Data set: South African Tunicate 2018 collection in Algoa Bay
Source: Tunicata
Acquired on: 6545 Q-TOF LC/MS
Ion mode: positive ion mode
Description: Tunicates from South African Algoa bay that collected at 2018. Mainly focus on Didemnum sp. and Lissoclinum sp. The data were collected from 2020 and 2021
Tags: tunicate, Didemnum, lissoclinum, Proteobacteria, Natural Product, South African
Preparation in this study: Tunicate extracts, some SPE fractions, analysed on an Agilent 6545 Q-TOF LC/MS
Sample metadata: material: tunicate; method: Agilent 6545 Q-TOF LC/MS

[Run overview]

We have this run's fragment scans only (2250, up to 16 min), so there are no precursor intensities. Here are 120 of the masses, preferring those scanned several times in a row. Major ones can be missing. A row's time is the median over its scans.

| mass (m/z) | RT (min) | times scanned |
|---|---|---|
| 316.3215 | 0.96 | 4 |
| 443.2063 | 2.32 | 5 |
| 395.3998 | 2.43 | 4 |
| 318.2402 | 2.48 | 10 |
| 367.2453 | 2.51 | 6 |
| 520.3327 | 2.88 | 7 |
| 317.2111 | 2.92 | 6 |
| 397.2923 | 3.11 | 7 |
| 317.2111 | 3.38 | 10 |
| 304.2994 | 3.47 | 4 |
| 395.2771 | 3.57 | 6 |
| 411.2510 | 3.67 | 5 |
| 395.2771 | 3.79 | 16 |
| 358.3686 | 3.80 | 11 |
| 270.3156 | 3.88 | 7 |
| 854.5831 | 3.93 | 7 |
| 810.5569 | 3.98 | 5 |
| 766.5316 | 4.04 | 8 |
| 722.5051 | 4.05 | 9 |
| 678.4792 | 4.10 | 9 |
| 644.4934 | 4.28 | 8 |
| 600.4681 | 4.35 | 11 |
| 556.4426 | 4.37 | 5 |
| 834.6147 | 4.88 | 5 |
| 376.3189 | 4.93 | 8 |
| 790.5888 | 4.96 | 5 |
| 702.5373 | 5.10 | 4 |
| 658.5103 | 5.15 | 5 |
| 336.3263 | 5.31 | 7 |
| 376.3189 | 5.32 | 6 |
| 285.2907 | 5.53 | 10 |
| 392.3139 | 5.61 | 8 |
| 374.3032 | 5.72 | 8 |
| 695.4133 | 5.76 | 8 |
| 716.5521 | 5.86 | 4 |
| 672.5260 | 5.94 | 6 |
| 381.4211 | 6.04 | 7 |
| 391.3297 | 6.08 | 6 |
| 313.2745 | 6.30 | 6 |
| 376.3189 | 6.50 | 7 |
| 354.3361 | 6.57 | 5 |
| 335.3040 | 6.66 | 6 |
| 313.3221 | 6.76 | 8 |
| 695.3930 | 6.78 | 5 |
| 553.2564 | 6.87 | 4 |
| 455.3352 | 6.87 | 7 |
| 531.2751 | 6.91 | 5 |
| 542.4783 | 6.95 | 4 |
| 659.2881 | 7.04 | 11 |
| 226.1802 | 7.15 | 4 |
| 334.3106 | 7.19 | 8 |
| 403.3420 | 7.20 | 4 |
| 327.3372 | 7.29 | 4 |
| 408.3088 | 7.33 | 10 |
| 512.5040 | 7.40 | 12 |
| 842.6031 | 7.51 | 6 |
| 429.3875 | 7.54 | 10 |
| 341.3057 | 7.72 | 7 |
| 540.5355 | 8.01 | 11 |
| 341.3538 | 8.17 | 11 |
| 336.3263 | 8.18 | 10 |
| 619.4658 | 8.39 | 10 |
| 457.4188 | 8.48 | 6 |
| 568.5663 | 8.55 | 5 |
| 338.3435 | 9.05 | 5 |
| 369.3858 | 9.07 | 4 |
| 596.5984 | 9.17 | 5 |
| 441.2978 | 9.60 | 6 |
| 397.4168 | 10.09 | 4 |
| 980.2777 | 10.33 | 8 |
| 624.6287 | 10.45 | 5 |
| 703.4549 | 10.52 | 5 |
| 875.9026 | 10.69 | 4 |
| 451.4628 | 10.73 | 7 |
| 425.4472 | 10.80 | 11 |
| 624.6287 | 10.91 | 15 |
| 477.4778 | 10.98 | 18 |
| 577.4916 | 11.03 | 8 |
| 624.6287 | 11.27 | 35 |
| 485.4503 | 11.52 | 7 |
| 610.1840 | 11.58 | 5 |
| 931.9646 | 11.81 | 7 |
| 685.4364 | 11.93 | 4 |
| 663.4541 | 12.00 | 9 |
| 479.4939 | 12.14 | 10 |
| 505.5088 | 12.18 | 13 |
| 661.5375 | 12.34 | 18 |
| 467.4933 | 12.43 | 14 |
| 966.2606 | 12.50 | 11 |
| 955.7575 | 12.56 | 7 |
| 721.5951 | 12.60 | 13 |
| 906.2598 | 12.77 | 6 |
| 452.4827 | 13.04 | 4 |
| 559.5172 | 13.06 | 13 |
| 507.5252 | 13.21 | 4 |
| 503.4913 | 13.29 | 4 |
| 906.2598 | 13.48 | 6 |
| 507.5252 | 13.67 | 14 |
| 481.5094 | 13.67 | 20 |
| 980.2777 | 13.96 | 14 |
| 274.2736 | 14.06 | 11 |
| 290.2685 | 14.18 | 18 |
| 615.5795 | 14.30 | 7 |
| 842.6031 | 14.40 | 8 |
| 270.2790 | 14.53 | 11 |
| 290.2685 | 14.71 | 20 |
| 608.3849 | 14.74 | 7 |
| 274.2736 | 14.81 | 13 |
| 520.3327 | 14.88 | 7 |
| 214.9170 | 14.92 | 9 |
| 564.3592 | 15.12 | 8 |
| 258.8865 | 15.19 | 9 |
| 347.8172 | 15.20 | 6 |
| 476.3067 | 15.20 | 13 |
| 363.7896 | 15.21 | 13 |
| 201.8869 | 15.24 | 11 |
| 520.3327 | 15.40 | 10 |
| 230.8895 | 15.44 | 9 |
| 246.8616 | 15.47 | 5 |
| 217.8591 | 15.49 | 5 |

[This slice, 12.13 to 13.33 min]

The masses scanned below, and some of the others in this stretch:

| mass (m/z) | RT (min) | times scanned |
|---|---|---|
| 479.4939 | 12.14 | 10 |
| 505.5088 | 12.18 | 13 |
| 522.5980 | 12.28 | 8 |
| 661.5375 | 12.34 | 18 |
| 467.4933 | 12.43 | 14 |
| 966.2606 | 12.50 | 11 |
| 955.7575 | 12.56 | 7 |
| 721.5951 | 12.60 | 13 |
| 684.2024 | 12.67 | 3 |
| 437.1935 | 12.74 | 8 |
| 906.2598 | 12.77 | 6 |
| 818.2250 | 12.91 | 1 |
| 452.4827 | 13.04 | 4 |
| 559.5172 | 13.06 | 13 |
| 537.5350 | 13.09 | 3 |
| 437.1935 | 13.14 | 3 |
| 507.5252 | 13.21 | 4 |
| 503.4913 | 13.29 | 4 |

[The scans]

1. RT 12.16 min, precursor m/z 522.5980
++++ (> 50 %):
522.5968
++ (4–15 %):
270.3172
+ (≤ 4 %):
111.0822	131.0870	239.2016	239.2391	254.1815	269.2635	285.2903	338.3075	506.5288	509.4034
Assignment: Best ion formula, uncertain: C36H76N+.

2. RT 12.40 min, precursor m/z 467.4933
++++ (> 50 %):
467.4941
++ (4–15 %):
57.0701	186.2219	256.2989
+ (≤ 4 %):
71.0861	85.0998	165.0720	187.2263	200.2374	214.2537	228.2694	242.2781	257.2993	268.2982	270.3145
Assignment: The ion is C30H63N2O+. Confidence 0.99.
Peak assignments: 467.4941: C30H63N2O+ (precursor); 270.3145: C18H40N+; 256.2989: C17H38N+; 228.2694: C15H34N+; 214.2537: C14H32N+; 200.2374: C13H30N+; 186.2219: C12H28N+; 71.0861: C5H11+; 57.0701: C4H9+

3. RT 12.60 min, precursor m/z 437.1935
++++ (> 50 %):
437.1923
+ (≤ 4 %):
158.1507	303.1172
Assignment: Best ion formula, uncertain: C24H30NaO6+. This scan alone may not settle the call.

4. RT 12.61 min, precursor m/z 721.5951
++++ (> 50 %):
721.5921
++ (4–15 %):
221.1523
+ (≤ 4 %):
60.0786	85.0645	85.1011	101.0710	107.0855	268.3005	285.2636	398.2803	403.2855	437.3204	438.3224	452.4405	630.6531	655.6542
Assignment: Small ions: 107.0855 C8H11+, 101.0710 C4H9N2O+, 85.1011 C6H13+.

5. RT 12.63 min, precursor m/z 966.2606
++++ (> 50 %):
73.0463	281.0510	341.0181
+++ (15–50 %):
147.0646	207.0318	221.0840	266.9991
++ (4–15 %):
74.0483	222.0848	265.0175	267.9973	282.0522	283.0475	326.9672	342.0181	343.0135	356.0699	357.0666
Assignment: Reads as siloxane background ion. Confidence 0.95.

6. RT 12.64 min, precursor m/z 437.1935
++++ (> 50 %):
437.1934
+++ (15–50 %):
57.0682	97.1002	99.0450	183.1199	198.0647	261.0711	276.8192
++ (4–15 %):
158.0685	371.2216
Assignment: Best ion formula, uncertain: C24H30NaO6+. This scan alone may not settle the call.

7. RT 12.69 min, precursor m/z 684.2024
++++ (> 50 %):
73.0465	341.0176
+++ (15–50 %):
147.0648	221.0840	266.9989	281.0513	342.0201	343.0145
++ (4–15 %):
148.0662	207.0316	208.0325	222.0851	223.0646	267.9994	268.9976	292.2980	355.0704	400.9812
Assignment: Reads as siloxane background ion. Confidence 0.95.

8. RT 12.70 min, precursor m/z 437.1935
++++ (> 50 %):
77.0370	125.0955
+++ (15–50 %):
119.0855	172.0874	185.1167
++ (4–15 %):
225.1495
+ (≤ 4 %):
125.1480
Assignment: [M+Na]+ of C24H30O6; best candidate, uncertain: Eplerenone, COC(=O)C1CC2=CC(=O)CCC2(C)C23OC2CC2(C)C(CCC24CCC(=O)O4)C13. This scan alone may not settle the call. Confidence 0.52.
Peak assignments: 225.1495: C13H21O3+; 185.1167: C10H17O3+; 172.0874: C12H12O+•; 125.0955: C8H13O+; 119.0855: C9H11+
Chance of each structure for C24H30O6 [M+Na]+: Eplerenone, COC(=O)C1CC2=CC(=O)CCC2(C)C23OC2CC2(C)C(CCC24CCC(=O)O4)C13: 0.52; none of these: 0.48

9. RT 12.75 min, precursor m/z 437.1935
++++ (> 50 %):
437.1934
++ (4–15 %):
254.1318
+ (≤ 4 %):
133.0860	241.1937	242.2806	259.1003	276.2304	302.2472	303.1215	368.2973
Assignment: Best ion formula, uncertain: C24H30NaO6+. This scan alone may not settle the call.

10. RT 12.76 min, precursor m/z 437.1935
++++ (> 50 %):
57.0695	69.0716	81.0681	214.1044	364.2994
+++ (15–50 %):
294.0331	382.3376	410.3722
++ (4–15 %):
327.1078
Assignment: Best ion formula, uncertain: C24H30NaO6+. This scan alone may not settle the call. Much of the strong signal is not assigned to this ion.

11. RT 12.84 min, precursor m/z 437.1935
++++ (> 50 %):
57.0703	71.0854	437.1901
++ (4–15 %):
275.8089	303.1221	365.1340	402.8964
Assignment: Small ions: 71.0854 C5H11+, 57.0703 C4H9+.

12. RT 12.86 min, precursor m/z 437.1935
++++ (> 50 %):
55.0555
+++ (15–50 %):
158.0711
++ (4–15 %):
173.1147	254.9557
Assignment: The ion is C24H30NaO6+. This scan alone may not settle the call.

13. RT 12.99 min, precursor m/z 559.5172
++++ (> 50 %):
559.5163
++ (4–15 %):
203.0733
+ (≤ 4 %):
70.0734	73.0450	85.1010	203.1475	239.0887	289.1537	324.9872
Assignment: Best ion formula, uncertain: C34H68N2NaO2+. This ion alone may not settle the call.

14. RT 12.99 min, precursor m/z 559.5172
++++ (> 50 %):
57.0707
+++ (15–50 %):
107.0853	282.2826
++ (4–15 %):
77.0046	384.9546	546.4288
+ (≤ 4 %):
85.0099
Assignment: [M+Na]+ of C34H68N2O2; a weak lead is N-[2-(hexadecanoylamino)ethyl]hexadecanamide, CCCCCCCCCCCCCCCC(=O)NCCNC(=O)CCCCCCCCCCCCCCC or something close to it. This ion alone may not settle the call. Confidence 0.63.
Peak assignments: 107.0853: C8H11+; 57.0707: C4H9+

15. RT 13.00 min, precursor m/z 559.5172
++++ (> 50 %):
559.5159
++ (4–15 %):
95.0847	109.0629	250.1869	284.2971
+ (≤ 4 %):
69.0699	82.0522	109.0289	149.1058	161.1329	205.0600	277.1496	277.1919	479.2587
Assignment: Ion C34H68N2NaO2+, likely [M+Na]+ of C34H68N2O2; structure open. This ion alone may not settle the call. Confidence 0.75.
Peak assignments: 559.5159: C34H68N2NaO2+ (precursor); 161.1329: C12H17+; 149.1058: C7H14N2Na+; 109.0629: C5H10NaO+; 109.0289: C6H5O2+; 95.0847: C7H11+; 69.0699: C5H9+

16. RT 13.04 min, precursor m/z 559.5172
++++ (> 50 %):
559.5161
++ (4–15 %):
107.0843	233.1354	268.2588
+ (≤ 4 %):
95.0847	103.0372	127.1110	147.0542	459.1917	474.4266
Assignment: Best ion formula, uncertain: C34H68N2NaO2+. This ion alone may not settle the call.

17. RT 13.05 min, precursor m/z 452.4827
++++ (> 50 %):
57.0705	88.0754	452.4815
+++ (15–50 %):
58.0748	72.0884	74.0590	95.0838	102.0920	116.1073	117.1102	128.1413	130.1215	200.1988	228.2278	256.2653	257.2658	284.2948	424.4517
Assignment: Best ion formula, uncertain: C30H62NO+. Confidence 0.89.
Peak assignments: 452.4815: C30H62NO+ (precursor); 424.4517: C28H58NO+; 284.2948: C18H38NO+; 116.1073: C6H14NO+; 102.0920: C5H12NO+; 88.0754: C4H10NO+; 57.0705: C4H9+
Chance of each structure for C30H61NO [M+H]+: N-hexadecyltetradecanamide, CCCCCCCCCCCCCCCCNC(=O)CCCCCCCCCCCCC: 0.14; triacontanamide, CCCCCCCCCCCCCCCCCCCCCCCCCCCCCC(N)=O: 0.06; N-dodecyloctadecanamide, CCCCCCCCCCCCCCCCCC(=O)NCCCCCCCCCCCC: 0.06; N-octadecyldodecanamide, CCCCCCCCCCCCCCCCCCNC(=O)CCCCCCCCCCC: 0.06; N-tetradecylhexadecanamide, CCCCCCCCCCCCCCCC(=O)NCCCCCCCCCCCCCC: 0.05; none of these: 0.63

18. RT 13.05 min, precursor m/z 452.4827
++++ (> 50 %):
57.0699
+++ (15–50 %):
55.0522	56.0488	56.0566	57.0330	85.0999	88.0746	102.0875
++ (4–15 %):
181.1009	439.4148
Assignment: Best ion formula, uncertain: C30H62NO+. Confidence 0.81.
Peak assignments: 57.0699: C4H9+; 57.0330: C3H5O+; 56.0488: C3H6N+
Chance of each structure for C30H61NO [M+H]+: N-dodecyloctadecanamide, CCCCCCCCCCCCCCCCCC(=O)NCCCCCCCCCCCC: 0.09; N-tetradecylhexadecanamide, CCCCCCCCCCCCCCCC(=O)NCCCCCCCCCCCCCC: 0.05; N-octadecyldodecanamide, CCCCCCCCCCCCCCCCCCNC(=O)CCCCCCCCCCC: 0.05; triacontanamide, CCCCCCCCCCCCCCCCCCCCCCCCCCCCCC(N)=O: 0.04; 4-hexacosylmorpholine, CCCCCCCCCCCCCCCCCCCCCCCCCCN1CCOCC1: 0.04; none of these: 0.73

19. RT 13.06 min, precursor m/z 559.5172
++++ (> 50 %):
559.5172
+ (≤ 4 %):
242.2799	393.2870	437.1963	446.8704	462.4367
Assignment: The ion is C34H68N2NaO2+. This ion alone may not settle the call.

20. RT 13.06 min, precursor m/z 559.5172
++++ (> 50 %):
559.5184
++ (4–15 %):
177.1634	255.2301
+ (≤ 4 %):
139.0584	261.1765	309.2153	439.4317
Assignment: Best ion formula, uncertain: C34H68N2NaO2+. This ion alone may not settle the call.

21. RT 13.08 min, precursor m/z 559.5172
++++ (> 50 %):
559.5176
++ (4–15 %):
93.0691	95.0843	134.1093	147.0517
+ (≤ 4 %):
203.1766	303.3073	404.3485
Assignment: Best ion formula, uncertain: C34H68N2NaO2+. This ion alone may not settle the call. Confidence 0.69.
Peak assignments: 559.5176: C34H68N2NaO2+ (precursor); 404.3485: C24H47NNaO2+; 134.1093: C10H14+•; 93.0691: C7H9+

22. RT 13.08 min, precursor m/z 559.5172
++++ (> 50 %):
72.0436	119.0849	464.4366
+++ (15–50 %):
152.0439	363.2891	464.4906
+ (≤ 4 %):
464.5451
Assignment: [M+Na]+ of C34H68N2O2; a weak lead is N-[2-(hexadecanoylamino)ethyl]hexadecanamide, CCCCCCCCCCCCCCCC(=O)NCCNC(=O)CCCCCCCCCCCCCCC or something close to it. This ion alone may not settle the call. Confidence 0.62.
Peak assignments: 119.0849: C9H11+; 72.0436: C3H6NO+

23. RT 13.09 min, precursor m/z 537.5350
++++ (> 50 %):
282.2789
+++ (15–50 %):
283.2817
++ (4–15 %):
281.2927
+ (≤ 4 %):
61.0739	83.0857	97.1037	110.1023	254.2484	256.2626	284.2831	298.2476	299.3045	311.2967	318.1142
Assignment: Appears at about the same time as scan 14, and the two masses fit one molecule, C34H68N2O2, as [M+Na]+ there and [M+H]+ here. [M+H]+ of C34H68N2O2; a weak lead is N-[2-(hexadecanoylamino)ethyl]hexadecanamide, CCCCCCCCCCCCCCCC(=O)NCCNC(=O)CCCCCCCCCCCCCCC or something close to it. Confidence 0.66.
Peak assignments: 282.2789: C18H36NO+

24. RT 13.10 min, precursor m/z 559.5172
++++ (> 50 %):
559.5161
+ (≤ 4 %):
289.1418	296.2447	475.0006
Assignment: The ion is C34H68N2NaO2+. This ion alone may not settle the call.

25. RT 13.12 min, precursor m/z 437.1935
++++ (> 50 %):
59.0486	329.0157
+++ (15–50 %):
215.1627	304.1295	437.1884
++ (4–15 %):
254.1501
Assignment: [M+Na]+ of C24H30O6; best candidate, uncertain: Eplerenone, COC(=O)C1CC2=CC(=O)CCC2(C)C23OC2CC2(C)C(CCC24CCC(=O)O4)C13. This scan alone may not settle the call. Confidence 0.55.
Peak assignments: 59.0486: C3H7O+
Chance of each structure for C24H30O6 [M+Na]+: Eplerenone, COC(=O)C1CC2=CC(=O)CCC2(C)C23OC2CC2(C)C(CCC24CCC(=O)O4)C13: 0.55; none of these: 0.45

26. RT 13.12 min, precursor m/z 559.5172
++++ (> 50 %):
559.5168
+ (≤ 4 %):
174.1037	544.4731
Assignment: The ion is C34H68N2NaO2+. This ion alone may not settle the call.

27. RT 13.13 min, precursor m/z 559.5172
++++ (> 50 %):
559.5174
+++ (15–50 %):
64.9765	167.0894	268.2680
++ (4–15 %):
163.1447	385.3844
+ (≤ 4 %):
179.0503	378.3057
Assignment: Best ion formula, uncertain: C34H68N2NaO2+. This ion alone may not settle the call.

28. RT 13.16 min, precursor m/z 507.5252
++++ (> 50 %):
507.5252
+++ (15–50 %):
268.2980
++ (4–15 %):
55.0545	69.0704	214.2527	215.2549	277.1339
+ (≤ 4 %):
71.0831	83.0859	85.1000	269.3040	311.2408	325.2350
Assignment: The ion is C33H67N2O+. This scan alone may not settle the call.

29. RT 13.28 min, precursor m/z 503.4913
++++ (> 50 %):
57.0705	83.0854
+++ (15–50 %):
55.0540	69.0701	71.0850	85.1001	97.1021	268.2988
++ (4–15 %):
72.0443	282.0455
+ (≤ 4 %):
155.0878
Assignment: Small ions: 97.1021 C7H13+, 83.0854 C6H11+, 72.0443 C3H6NO+, 71.0850 C5H11+, 69.0701 C5H9+, 57.0705 C4H9+, 55.0540 C4H7+. Candidate ion formulas, none certain: C33H63N2O+, score 0.31.

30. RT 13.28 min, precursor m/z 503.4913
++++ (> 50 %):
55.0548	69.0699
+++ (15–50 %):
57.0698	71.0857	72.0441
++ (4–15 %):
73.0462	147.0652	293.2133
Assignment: Best ion formula, uncertain: C31H64N2NaO+. This ion alone may not settle the call. Confidence 0.53.
Peak assignments: 72.0441: C3H6NO+; 71.0857: C5H11+; 69.0699: C5H9+; 57.0698: C4H9+; 55.0548: C4H7+

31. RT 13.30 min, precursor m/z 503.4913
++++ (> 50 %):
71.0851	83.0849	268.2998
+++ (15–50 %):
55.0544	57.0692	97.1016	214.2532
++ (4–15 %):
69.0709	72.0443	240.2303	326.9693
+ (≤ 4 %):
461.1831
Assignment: Small ions: 97.1016 C7H13+, 83.0849 C6H11+, 72.0443 C3H6NO+, 71.0851 C5H11+, 57.0692 C4H9+, 55.0544 C4H7+. Candidate ion formulas, none certain: C33H63N2O+, score 0.24.

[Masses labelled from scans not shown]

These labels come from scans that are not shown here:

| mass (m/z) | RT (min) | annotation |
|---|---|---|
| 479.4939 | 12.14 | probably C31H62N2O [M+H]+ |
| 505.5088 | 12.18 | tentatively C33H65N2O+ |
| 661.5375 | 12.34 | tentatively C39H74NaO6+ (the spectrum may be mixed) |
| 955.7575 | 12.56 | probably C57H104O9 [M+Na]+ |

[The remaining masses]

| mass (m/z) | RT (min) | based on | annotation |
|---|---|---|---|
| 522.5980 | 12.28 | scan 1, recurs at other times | tentatively C36H76N+ (perhaps background, or a peak's tail) |
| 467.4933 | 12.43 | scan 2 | C30H63N2O+ |
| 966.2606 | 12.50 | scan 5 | probably a siloxane background ion |
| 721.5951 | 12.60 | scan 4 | unlabelled |
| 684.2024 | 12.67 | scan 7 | probably a siloxane background ion |
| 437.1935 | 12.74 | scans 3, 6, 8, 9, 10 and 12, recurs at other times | tentatively Eplerenone, C24H30O6 [M+Na]+ (perhaps background, or a peak's tail) |
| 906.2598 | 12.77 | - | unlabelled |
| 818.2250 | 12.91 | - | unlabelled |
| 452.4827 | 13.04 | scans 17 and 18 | tentatively C30H62NO+ |
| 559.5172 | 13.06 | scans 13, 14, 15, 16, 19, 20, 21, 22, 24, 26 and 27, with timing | probably [M+Na]+ of the molecule that gives 537.5350 (tentatively N-[2-(hexadecanoylamino)ethyl]hexadecanamide or an isomer), usually a lab contaminant |
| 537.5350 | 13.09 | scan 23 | tentatively N-[2-(hexadecanoylamino)ethyl]hexadecanamide or an isomer, C34H68N2O2 [M+H]+, usually a lab contaminant |
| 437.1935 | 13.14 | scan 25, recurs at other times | tentatively Eplerenone, C24H30O6 [M+Na]+ (perhaps background, or a peak's tail) |
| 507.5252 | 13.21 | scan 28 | probably C33H67N2O+ |
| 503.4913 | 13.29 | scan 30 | tentatively C31H64N2NaO+ |

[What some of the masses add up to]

- At 13.09 min, 2 masses probably come from one molecule, tentatively N-[2-(hexadecanoylamino)ethyl]hexadecanamide or an isomer (C34H68N2O2), usually a lab contaminant: 537.5350 [M+H]+ and 559.5172 [M+Na]+.